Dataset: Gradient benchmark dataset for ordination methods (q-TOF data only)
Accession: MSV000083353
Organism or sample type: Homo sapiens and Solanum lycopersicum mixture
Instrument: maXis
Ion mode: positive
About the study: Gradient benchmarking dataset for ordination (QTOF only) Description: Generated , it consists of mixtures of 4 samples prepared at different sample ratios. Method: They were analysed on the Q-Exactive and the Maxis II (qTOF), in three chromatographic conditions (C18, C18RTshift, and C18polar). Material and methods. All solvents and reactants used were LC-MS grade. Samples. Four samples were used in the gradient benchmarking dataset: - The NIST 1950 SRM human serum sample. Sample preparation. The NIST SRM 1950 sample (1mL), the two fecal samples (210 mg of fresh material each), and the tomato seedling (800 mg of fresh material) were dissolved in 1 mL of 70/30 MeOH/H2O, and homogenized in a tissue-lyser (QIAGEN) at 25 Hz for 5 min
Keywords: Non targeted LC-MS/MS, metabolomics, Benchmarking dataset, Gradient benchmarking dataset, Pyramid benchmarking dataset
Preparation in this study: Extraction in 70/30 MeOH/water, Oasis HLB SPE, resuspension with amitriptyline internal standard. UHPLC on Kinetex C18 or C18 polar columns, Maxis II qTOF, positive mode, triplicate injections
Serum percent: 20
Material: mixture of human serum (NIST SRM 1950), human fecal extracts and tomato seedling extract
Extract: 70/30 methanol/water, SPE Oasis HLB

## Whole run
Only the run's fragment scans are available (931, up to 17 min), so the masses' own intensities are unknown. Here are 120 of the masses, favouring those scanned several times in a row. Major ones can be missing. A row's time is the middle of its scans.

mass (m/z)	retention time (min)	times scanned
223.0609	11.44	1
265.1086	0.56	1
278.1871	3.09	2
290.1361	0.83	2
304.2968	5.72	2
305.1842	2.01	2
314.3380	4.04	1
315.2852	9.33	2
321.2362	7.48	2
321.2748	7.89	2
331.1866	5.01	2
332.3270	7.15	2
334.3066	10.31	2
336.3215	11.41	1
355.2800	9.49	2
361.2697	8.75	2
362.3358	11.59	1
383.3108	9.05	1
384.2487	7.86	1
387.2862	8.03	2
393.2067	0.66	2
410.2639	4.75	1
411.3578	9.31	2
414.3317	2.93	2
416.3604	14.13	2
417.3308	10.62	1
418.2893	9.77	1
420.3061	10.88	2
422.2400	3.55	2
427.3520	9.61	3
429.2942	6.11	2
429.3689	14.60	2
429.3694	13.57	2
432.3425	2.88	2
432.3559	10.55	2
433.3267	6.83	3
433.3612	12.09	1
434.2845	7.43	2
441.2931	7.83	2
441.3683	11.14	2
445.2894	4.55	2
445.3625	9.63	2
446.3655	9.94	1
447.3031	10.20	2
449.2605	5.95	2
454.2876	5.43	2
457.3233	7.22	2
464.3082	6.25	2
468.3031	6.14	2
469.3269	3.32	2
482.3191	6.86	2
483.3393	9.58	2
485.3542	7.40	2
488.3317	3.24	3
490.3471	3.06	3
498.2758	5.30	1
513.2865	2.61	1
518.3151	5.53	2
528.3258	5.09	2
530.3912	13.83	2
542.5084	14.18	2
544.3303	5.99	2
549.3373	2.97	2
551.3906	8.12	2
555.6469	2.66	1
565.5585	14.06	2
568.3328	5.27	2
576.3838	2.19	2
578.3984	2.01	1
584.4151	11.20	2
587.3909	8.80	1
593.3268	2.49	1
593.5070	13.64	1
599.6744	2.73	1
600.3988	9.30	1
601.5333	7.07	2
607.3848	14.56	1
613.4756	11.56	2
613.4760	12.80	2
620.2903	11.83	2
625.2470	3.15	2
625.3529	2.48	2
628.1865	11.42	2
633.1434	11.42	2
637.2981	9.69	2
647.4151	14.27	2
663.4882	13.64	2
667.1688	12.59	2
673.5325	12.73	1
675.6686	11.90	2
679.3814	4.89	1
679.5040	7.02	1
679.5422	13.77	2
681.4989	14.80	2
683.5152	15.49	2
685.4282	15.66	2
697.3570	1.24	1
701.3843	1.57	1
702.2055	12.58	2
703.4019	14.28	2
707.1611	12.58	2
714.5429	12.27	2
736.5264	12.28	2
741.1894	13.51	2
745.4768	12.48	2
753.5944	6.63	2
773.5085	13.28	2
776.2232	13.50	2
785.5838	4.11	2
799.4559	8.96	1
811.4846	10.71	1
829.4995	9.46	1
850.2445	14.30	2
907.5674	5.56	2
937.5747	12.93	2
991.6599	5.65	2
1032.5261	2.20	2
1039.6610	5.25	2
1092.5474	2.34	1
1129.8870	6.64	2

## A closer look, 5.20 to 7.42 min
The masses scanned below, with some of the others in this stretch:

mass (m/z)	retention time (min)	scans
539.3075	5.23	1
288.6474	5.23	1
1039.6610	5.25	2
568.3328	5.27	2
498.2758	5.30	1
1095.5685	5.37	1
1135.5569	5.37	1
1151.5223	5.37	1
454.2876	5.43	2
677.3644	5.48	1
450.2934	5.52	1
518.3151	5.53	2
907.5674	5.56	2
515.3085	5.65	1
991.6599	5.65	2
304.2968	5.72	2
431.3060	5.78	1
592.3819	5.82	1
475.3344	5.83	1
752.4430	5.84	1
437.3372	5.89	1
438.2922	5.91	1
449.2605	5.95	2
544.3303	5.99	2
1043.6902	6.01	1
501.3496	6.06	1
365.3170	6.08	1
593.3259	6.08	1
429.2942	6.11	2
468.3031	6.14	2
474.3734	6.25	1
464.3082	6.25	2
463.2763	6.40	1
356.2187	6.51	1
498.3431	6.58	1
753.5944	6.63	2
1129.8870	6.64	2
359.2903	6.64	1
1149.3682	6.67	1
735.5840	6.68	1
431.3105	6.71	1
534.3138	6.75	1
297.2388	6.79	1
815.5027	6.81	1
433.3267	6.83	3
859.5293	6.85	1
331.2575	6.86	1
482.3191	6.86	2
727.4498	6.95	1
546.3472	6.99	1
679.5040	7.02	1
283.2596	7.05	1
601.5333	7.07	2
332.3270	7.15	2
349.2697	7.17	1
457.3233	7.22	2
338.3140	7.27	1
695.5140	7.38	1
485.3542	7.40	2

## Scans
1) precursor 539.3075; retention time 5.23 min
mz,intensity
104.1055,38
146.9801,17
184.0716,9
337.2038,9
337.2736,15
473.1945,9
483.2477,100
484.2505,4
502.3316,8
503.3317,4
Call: Ion formula probably C24H48N2O9P+. Another ion of the same compound would help confirm this. (p = 0.88).
Fragment ions:
- 104.1055: C5H14NO+
- 184.0716: C5H15NO4P+
- 483.2477: C20H40N2O9P+ loss of C4H8

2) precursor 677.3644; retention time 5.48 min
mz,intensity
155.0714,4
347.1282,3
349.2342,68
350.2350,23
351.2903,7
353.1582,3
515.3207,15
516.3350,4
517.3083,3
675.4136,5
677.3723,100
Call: Ion formula probably C31H58NaO14+.
Fragment ions:
- 351.2903: C22H39O3+
- 677.3723: C31H58NaO14+ precursor

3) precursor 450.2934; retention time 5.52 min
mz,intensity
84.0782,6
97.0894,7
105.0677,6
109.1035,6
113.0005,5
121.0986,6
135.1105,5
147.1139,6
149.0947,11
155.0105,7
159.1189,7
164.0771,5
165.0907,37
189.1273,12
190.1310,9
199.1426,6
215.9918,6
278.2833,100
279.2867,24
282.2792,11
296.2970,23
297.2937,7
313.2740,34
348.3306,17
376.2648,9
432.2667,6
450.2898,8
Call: Ion formula probably C22H45NO6P+. (p = 0.71). Likely class: Glycerophospholipids. A better scan would help confirm this.
Fragment ions:
- 105.0677: C8H9+
- 113.0005: CH6O4P+
- 121.0986: C9H13+
- 149.0947: C10H13O+
- 165.0907: C10H13O2+
- 189.1273: C13H17O+
- 278.2833: C19H36N+ loss of C3H9O6P
- 282.2792: C18H36NO+ loss of C4H9O5P
- 313.2740: C19H37O3+ loss of C3H8NO3P

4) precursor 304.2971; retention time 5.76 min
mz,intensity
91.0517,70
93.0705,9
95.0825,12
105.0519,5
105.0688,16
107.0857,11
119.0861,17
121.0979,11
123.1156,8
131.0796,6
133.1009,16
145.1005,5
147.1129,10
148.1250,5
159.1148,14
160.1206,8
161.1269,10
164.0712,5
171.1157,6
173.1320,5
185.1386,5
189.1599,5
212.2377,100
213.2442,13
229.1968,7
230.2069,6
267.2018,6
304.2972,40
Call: Ion formula probably C21H38N+. (p = 0.89). Likely class: Benzene and substituted derivatives.
Fragment ions:
- 93.0705: C7H9+
- 105.0688: C8H9+ loss of C13H29N
- 107.0857: C8H11+ loss of C13H27N
- 119.0861: C9H11+ loss of C12H27N
- 123.1156: C9H15+ loss of C12H23N
- 133.1009: C10H13+ loss of C11H25N
- 145.1005: C11H13+
- 159.1148: C12H15+
- 212.2377: C14H30N+ loss of C7H8
- 304.2972: C21H38N+ precursor

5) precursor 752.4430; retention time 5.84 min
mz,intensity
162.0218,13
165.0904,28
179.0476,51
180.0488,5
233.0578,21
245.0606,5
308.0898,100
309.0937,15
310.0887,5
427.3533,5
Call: Likely formula C39H65N3O9S ([M+H]+, ion C39H66N3O9S+). (p = 0.82).
Fragment ions:
- 162.0218: C5H8NO3S+
- 165.0904: C10H13O2+

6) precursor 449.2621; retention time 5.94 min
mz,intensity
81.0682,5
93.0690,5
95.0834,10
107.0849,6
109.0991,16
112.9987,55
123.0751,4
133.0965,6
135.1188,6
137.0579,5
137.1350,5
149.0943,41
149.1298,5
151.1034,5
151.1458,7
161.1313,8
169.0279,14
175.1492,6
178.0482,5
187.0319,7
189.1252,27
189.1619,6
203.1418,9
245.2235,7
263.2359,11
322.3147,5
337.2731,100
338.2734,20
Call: [M+H]+ of C22H41O7P; a weak lead is CCCCCC=CCC=CCCCCCCCC(=O)OCC(O)COP(=O)(O)OC or something close to it. (p = 0.52). Likely class: Glycerophospholipids.
Fragment ions:
- 81.0682: C6H9+
- 93.0690: C7H9+
- 95.0834: C7H11+
- 107.0849: C8H11+
- 109.0991: C8H13+
- 112.9987: CH6O4P+
- 137.0579: C8H9O2+
- 149.0943: C10H13O+
- 149.1298: C11H17+
- 151.1458: C11H19+
- 161.1313: C12H17+
- 175.1492: C13H19+
- 189.1252: C13H17O+
- 189.1619: C14H21+
- 203.1418: C14H19O+
- 245.2235: C18H29+
- 263.2359: C18H31O+ loss of C4H11O6P
- 337.2731: C21H37O3+ loss of CH5O4P

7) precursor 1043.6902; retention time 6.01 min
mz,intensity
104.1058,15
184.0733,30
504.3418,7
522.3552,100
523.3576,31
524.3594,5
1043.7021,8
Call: Ion formula C52H105N2O14P2+; adduct and structure open. Much of the strong signal is not assigned to this ion.

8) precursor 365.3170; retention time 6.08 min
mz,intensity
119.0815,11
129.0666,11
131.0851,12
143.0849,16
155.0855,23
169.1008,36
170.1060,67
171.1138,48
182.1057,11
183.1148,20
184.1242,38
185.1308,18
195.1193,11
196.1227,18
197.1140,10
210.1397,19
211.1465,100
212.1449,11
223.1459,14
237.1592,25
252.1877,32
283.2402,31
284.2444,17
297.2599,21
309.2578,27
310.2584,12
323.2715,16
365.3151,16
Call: Ion formula probably C27H41+. (p = 0.75).
Fragment ions:
- 131.0851: C10H11+
- 143.0849: C11H11+
- 155.0855: C12H11+
- 169.1008: C13H13+ loss of C14H28
- 171.1138: C13H15+ loss of C14H26
- 183.1148: C14H15+ loss of C13H26
- 185.1308: C14H17+ loss of C13H24
- 211.1465: C16H19+ loss of C11H22
- 223.1459: C17H19+ loss of C10H22
- 283.2402: C21H31+ loss of C6H10
- 309.2578: C23H33+ loss of C4H8
- 323.2715: C24H35+ loss of C3H6
- 365.3151: C27H41+ precursor
Chance of each structure:
- Cc1cc2c(c3c1C(C(C)CCCC(C)C)CC3)CCC1CC(O)CCC21C as [M+H-H2O]+, p=9%
- Cc1c2c(cc3c1CCC1(C)C3CCC1C(C)CCCC(C)C)C=CCC2 as [M+H]+, p=5%
- something else, p=86%

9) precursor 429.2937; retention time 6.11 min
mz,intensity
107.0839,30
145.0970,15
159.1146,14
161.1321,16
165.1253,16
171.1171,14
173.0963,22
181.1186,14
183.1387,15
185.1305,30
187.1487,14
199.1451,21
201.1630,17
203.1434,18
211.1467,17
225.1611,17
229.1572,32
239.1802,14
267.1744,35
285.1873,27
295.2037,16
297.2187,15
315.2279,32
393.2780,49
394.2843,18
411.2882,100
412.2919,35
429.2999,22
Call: Ion formula probably C25H42NaO4+. Another ion of the same compound would help confirm this. (p = 0.71).
Fragment ions:
- 161.1321: C12H17+
- 171.1171: C13H15+
- 173.0963: C12H13O+
- 181.1186: C9H18NaO2+
- 183.1387: C11H19O2+
- 187.1487: C14H19+
- 201.1630: C15H21+
- 203.1434: C14H19O+
- 295.2037: C19H28NaO+ loss of C6H14O3
- 297.2187: C19H30NaO+ loss of C6H12O3
- 411.2882: C25H40NaO3+ loss of H2O
- 429.2999: C25H42NaO4+ precursor

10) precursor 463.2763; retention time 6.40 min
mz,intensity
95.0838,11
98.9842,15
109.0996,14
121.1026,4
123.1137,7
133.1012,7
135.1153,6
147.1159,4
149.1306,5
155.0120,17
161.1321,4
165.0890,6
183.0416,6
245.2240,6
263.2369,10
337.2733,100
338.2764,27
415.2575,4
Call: [M+H]+ of C23H43O7P; a weak lead is CCCCCC=CCC=CCCCCCCCC(=O)OCC(O)COP(=O)(O)OCC or something close to it. (p = 0.52). Likely class: Glycerophospholipids.
Fragment ions:
- 95.0838: C7H11+
- 98.9842: H4O4P+
- 109.0996: C8H13+
- 133.1012: C10H13+
- 135.1153: C10H15+
- 147.1159: C11H15+
- 149.1306: C11H17+
- 161.1321: C12H17+
- 165.0890: C10H13O2+
- 245.2240: C18H29+
- 263.2369: C18H31O+
- 337.2733: C21H37O3+ loss of C2H7O4P
- 415.2575: C22H40O5P+ loss of CH4O2
Chance of each structure for C23H43O7P [M+H]+:
- CCCCCC=CCC=CCCCCCCCC(=O)OCC(O)COP(=O)(O)OCC, p=23%
- CCCCCC=CCC=CCCCCCCCC(=O)OC(CO)COP(=O)(O)OCC (in silico), p=5%
- something else, p=72%

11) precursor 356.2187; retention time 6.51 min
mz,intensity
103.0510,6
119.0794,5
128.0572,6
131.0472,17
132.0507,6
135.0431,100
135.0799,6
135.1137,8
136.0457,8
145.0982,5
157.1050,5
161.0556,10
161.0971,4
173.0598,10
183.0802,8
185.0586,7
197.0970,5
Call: Ion formula probably C22H30NO3+. (p = 0.56). Likely class: Benzodioxoles.
Fragment ions:
- 131.0472: C9H7O+
- 135.0431: C8H7O2+
- 135.0799: C9H11O+
- 173.0598: C11H9O2+ loss of C11H21NO
- 183.0802: C13H11O+ loss of C9H19NO2
- 185.0586: C12H9O2+ loss of C10H21NO
- 197.0970: C14H13O+ loss of C8H17NO2

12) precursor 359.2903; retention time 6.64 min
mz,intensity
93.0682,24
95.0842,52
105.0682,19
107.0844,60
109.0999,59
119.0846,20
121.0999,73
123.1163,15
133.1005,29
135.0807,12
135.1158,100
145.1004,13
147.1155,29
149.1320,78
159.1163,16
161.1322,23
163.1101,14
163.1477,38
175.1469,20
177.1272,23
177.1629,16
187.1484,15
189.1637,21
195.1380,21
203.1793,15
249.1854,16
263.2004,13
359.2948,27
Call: [M+H-H2O]+ of C24H40O3; probably Lithocholic acid, CC(CCC(=O)O)C1CCC2C3CCC4CC(O)CCC4(C)C3CCC12C or a near isomer. (p = 0.82). Likely class: Steroids and steroid derivatives.
Fragment ions:
- 93.0682: C7H9+
- 95.0842: C7H11+
- 105.0682: C8H9+
- 107.0844: C8H11+
- 109.0999: C8H13+
- 119.0846: C9H11+
- 121.0999: C9H13+
- 123.1163: C9H15+
- 133.1005: C10H13+
- 135.0807: C9H11O+
- 135.1158: C10H15+
- 145.1004: C11H13+
- 147.1155: C11H15+
- 149.1320: C11H17+
- 159.1163: C12H15+
- 161.1322: C12H17+ loss of C12H22O2
- 163.1101: C11H15O+ loss of C13H24O
- 163.1477: C12H19+ loss of C12H20O2
- 175.1469: C13H19+ loss of C11H20O2
- 177.1272: C12H17O+ loss of C12H22O
- 177.1629: C13H21+ loss of C11H18O2
- 187.1484: C14H19+ loss of C10H20O2
- 189.1637: C14H21+ loss of C10H18O2
- 195.1380: C12H19O2+ loss of C12H20
- 203.1793: C15H23+ loss of C9H16O2
- 249.1854: C16H25O2+ loss of C8H14
- 263.2004: C17H27O2+ loss of C7H12
- 359.2948: C24H39O2+ precursor
Chance of each structure for C24H40O3 [M+H-H2O]+:
- Lithocholic acid, CC(CCC(=O)O)C1CCC2C3CCC4CC(O)CCC4(C)C3CCC12C, p=30%
- CC(CCC(=O)O)C1CCC2C3CCC4CCCC(O)C4(C)C3CCC12C, p=4%
- 7alpha-Hydroxy-5beta-cholan-24-oic Acid, CC(CCC(=O)O)C1CCC2C3C(O)CC4CCCCC4(C)C3CCC12C, p=3%
- something else, p=63%

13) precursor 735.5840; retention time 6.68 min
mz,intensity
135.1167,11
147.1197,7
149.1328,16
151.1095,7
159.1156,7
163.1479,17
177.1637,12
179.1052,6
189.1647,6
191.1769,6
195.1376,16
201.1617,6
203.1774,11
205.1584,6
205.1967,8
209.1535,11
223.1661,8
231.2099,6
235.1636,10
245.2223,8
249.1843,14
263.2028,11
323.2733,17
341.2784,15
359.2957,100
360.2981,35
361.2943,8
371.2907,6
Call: [M+H]+ of C48H78O5; a weak lead is CC(CCC(=O)OC1CCC2(C)C(CCC3C2CCC2(C)C(C(C)CCC(=O)O)CCC32)C1)C1CCC2C3CCC4CC(O)CCC4(C)C3CCC12C or something close to it. (p = 0.51).
Fragment ions:
- 135.1167: C10H15+
- 149.1328: C11H17+
- 151.1095: C10H15O+
- 159.1156: C12H15+
- 163.1479: C12H19+
- 177.1637: C13H21+
- 179.1052: C11H15O2+
- 189.1647: C14H21+
- 191.1769: C14H23+
- 195.1376: C12H19O2+
- 201.1617: C15H21+
- 203.1774: C15H23+
- 205.1584: C14H21O+
- 209.1535: C13H21O2+
- 223.1661: C14H23O2+
- 231.2099: C17H27+
- 245.2223: C18H29+
- 249.1843: C16H25O2+
- 323.2733: C24H35+
- 341.2784: C24H37O+
- 359.2957: C24H39O2+
- 361.2943: C20H41O5+
- 371.2907: C25H39O2+
Chance of each structure for C48H78O5 [M+H]+:
- CC(CCC(=O)OC1CCC2(C)C(CCC3C2CCC2(C)C(C(C)CCC(=O)O)CCC32)C1)C1CCC2C3CCC4CC(O)CCC4(C)C3CCC12C, p=13%
- CC(CCC(=O)OC(=O)CCC(C)C1CCC2C3CCC4CC(O)CCC4(C)C3CCC12C)C1CCC2C3CCC4CC(O)CCC4(C)C3CCC12C, p=4%
- something else, p=83%

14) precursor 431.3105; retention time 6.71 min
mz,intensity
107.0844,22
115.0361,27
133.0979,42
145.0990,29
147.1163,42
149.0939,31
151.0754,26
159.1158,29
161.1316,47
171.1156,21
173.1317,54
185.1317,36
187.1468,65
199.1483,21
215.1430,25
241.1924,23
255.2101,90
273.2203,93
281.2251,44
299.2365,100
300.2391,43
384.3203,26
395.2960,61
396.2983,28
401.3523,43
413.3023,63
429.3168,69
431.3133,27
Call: [M+H]+ of C27H42O4; a weak lead is Hecogenin, CC1CCC2(OC1)OC1CC3C4CCC5CC(O)CCC5(C)C4CC(=O)C3(C)C1C2C or something close to it. (p = 0.69).
Fragment ions:
- 107.0844: C8H11+
- 145.0990: C11H13+
- 147.1163: C11H15+
- 149.0939: C10H13O+
- 151.0754: C9H11O2+
- 159.1158: C12H15+
- 161.1316: C12H17+
- 171.1156: C13H15+
- 173.1317: C13H17+
- 185.1317: C14H17+
- 187.1468: C14H19+
- 199.1483: C15H19+
- 215.1430: C15H19O+
- 241.1924: C18H25+ loss of C9H18O4
- 255.2101: C19H27+ loss of C8H16O4
- 273.2203: C19H29O+ loss of C8H14O3
- 281.2251: C21H29+ loss of C6H14O4
- 299.2365: C21H31O+ loss of C6H12O3
- 395.2960: C27H39O2+ loss of 2 H2O
- 413.3023: C27H41O3+ loss of H2O
- 431.3133: C27H43O4+ precursor
Chance of each structure for C27H42O4 [M+H]+:
- Hecogenin, CC1CCC2(OC1)OC1CC3C4CCC5CC(O)CCC5(C)C4CC(=O)C3(C)C1C2C, p=31%
- CC1CCC2(OC1)OC1CC3C4CCC5CCCCC5(C)C4CC(=O)C3(C)C1C2CO, p=20%
- CC1=C(CCC(C)CO)OC2CC3C4CCC5CC(O)CCC5(C)C4CC(=O)C3(C)C12, p=8%
- CC1CCC2(OC1)OC1C(O)C3C4CCC5CCCCC5(C)C4CC(=O)C3(C)C1C2C, p=5%
- CC1CCC2(OC1)OC1CC3C4CCC5CC(O)CCC5(C)C4C(=O)CC3(C)C1C2C, p=4%
- something else, p=32%

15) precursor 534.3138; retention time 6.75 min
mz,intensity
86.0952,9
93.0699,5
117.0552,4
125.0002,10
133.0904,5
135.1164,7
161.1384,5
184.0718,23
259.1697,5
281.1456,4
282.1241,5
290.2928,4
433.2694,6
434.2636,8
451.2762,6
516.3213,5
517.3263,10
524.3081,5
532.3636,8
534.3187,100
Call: Likely the lipid PC 18:2 (C26H48NO8P, [M+H]+). A better scan would help confirm this. (p = 0.71).
Fragment ions:
- 86.0952: C5H12N+
- 93.0699: C7H9+
- 117.0552: C5H9O3+
- 125.0002: C2H6O4P+
- 135.1164: C10H15+
- 184.0718: C5H15NO4P+
- 259.1697: C17H23O2+
- 433.2694: C22H42O6P+ loss of C4H7NO2
- 434.2636: C21H41NO6P+ loss of C5H8O2
- 451.2762: C22H44O7P+ loss of C4H5NO
- 534.3187: C26H49NO8P+ precursor

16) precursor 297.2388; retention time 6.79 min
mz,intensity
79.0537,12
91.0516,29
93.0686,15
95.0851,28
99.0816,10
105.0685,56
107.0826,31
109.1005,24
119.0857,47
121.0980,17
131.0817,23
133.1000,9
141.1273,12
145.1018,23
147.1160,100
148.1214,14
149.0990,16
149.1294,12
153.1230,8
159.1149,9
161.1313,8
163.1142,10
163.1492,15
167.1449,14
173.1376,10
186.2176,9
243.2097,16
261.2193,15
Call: Likely formula C18H32O3 ([M+H]+, ion C18H33O3+). (p = 0.78).
Fragment ions:
- 79.0537: C6H7+
- 93.0686: C7H9+
- 95.0851: C7H11+
- 99.0816: C6H11O+ loss of C12H22O2
- 105.0685: C8H9+
- 109.1005: C8H13+ loss of C10H20O3
- 119.0857: C9H11+
- 133.1000: C10H13+
- 141.1273: C9H17O+ loss of C9H16O2
- 145.1018: C11H13+
- 147.1160: C11H15+
- 159.1149: C12H15+
- 161.1313: C12H17+
- 243.2097: C18H27+ loss of 3 H2O
- 261.2193: C18H29O+ loss of 2 H2O

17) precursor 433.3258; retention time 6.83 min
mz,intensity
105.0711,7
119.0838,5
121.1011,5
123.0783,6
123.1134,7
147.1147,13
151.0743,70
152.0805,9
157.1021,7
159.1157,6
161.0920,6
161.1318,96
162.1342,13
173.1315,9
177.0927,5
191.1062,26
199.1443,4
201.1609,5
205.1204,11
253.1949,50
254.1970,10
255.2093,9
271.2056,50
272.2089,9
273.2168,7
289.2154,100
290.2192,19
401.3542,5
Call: [M+H]+ of C27H44O4; probably Chlorogenin, CC1CCC2(OC1)OC1CC3C4CC(O)C5CC(O)CCC5(C)C4CCC3(C)C1C2C or a near isomer. (p = 0.85). Likely class: Prenol lipids.
Fragment ions:
- 105.0711: C8H9+
- 119.0838: C9H11+
- 121.1011: C9H13+
- 123.0783: C8H11O+
- 147.1147: C11H15+
- 151.0743: C9H11O2+
- 157.1021: C12H13+
- 159.1157: C12H15+
- 161.1318: C12H17+
- 173.1315: C13H17+
- 191.1062: C12H15O2+
- 201.1609: C15H21+
- 205.1204: C13H17O2+
- 255.2093: C19H27+ loss of C8H18O4
- 271.2056: C19H27O+ loss of C8H18O3
- 273.2168: C19H29O+ loss of C8H16O3
- 289.2154: C19H29O2+ loss of C8H16O2

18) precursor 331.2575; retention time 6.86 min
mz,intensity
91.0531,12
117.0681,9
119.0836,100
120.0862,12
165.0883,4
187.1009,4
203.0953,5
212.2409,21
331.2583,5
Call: Ion formula probably C20H36NaO2+. A better scan would help confirm this. (p = 0.68)

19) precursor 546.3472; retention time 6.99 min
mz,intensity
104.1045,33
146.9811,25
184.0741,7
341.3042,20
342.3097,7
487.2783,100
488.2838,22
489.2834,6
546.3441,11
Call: Ion formula probably C28H51NO7P+. What was isolated is the M+2 isotope of that ion. (p = 0.57)

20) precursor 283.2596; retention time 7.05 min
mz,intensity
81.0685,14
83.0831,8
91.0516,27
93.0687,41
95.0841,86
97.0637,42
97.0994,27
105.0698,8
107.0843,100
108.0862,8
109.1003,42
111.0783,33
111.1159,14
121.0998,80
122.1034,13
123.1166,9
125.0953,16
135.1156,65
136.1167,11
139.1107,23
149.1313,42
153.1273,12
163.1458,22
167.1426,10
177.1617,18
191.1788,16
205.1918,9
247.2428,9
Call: Likely formula C18H34O2 ([M+H]+, ion C18H35O2+). (p = 0.87). Likely class: Fatty Acyls.
Fragment ions:
- 81.0685: C6H9+
- 83.0831: C6H11+
- 93.0687: C7H9+
- 95.0841: C7H11+ loss of C11H24O2
- 97.0637: C6H9O+ loss of C12H26O
- 97.0994: C7H13+ loss of C11H22O2
- 105.0698: C8H9+
- 107.0843: C8H11+
- 109.1003: C8H13+ loss of C10H22O2
- 111.0783: C7H11O+ loss of C11H24O
- 111.1159: C8H15+ loss of C10H20O2
- 121.0998: C9H13+
- 123.1166: C9H15+ loss of C9H20O2
- 125.0953: C8H13O+ loss of C10H22O
- 135.1156: C10H15+
- 139.1107: C9H15O+ loss of C9H20O
- 149.1313: C11H17+
- 153.1273: C10H17O+ loss of C8H18O
- 167.1426: C11H19O+ loss of C7H16O
- 205.1918: C15H25+
- 247.2428: C18H31+ loss of 2 H2O

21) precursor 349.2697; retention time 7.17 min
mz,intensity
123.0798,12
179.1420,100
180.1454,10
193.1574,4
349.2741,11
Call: [M+H]+ of C22H36O3; a weak lead is 12,15-Epoxy-13,14-dimethyleicosa-10,12,14-trienoic acid, CCCCCc1oc(C=CCCCCCCCCC(=O)O)c(C)c1C or something close to it. (p = 0.51).
Fragment ions:
- 123.0798: C8H11O+
- 179.1420: C12H19O+ loss of C10H18O2
- 193.1574: C13H21O+ loss of C9H16O2
- 349.2741: C22H37O3+ precursor
Chance of each structure for C22H36O3 [M+H]+:
- 12,15-Epoxy-13,14-dimethyleicosa-10,12,14-trienoic acid, CCCCCc1oc(C=CCCCCCCCCC(=O)O)c(C)c1C, p=32%
- 10-(4-octylfuran-3-yl)dec-8-enoic acid, CCCCCCCCc1cocc1CC=CCCCCCCC(=O)O, p=4%
- something else, p=64%

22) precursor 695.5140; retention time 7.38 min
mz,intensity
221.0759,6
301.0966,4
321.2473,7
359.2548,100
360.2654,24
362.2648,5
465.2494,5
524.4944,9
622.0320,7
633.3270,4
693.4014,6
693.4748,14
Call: Ion formula probably C42H72NaO6+. (p = 0.75).
Fragment ions:
- 221.0759: C10H14NaO4+

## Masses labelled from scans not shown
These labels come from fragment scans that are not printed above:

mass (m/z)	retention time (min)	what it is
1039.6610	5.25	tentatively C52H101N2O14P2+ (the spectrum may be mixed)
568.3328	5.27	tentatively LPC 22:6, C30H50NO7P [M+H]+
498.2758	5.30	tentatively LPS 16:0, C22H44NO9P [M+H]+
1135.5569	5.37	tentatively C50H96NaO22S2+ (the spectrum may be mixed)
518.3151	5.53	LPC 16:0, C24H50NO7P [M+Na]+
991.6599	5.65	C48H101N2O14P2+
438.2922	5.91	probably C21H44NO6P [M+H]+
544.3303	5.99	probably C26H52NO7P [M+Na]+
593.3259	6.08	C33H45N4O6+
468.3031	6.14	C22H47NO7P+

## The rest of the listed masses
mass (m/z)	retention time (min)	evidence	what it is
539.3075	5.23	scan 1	tentatively C24H48N2O9P+
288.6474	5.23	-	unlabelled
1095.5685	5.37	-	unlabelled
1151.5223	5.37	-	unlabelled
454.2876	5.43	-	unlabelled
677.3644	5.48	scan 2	tentatively C31H58NaO14+
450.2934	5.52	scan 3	tentatively C22H45NO6P+
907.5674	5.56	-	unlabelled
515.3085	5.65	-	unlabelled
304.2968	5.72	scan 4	tentatively C21H38N+
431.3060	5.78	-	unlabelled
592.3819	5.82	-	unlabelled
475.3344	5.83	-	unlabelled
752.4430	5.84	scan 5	probably C39H65N3O9S [M+H]+
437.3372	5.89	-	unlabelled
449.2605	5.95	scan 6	tentatively CCCCCC=CCC=CCCCCCCCC(=O)OCC(O)COP(=O)(O)OC or an isomer, C22H41O7P [M+H]+
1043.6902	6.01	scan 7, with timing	probably [2M+H]+ of the molecule that gives 544.3303 (C26H52NO7P)
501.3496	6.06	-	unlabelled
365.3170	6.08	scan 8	tentatively C27H41+
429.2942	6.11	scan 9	tentatively C25H42NaO4+
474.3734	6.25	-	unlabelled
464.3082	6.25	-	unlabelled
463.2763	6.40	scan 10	tentatively CCCCCC=CCC=CCCCCCCCC(=O)OCC(O)COP(=O)(O)OCC or an isomer, C23H43O7P [M+H]+
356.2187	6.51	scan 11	tentatively C22H30NO3+
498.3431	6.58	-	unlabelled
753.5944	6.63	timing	probably [2M+H]+ of the molecule that gives 359.2903 (likely Lithocholic acid or an isomer)
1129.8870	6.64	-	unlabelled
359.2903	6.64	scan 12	likely Lithocholic acid or an isomer, C24H40O3 [M+H-H2O]+
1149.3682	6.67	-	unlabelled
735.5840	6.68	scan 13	tentatively CC(CCC(=O)OC1CCC2(C)C(CCC3C2CCC2(C)C(C(C)CCC(=O)O)CCC32)C1)C1CCC2C3CCC4CC(O)CCC4(C)C3CCC12C or an isomer, C48H78O5 [M+H]+
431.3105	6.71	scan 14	tentatively Hecogenin or an isomer, C27H42O4 [M+H]+
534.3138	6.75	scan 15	likely PC 18:2, C26H48NO8P [M+H]+
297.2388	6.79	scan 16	probably C18H32O3 [M+H]+
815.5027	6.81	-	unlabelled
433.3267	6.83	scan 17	likely Chlorogenin or an isomer, C27H44O4 [M+H]+
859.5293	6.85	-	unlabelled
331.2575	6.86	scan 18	tentatively C20H36NaO2+
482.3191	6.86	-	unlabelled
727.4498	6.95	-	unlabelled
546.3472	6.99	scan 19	perhaps an isotope peak of C28H51NO7P+
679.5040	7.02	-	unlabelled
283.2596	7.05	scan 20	probably C18H34O2 [M+H]+
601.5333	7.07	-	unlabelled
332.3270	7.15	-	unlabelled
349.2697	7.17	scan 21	tentatively 12,15-Epoxy-13,14-dimethyleicosa-10,12,14-trienoic acid or an isomer, C22H36O3 [M+H]+
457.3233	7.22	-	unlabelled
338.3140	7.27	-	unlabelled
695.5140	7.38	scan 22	tentatively C42H72NaO6+
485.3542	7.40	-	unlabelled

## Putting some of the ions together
- At 5.99 min, 2 masses probably come from one molecule, C26H52NO7P: 544.3303 [M+Na]+ and 1043.6902 [2M+H]+.
- At 6.64 min, 2 masses probably come from one molecule, likely Lithocholic acid or an isomer (C24H40O3): 359.2903 [M+H-H2O]+ and 753.5944 [2M+H]+.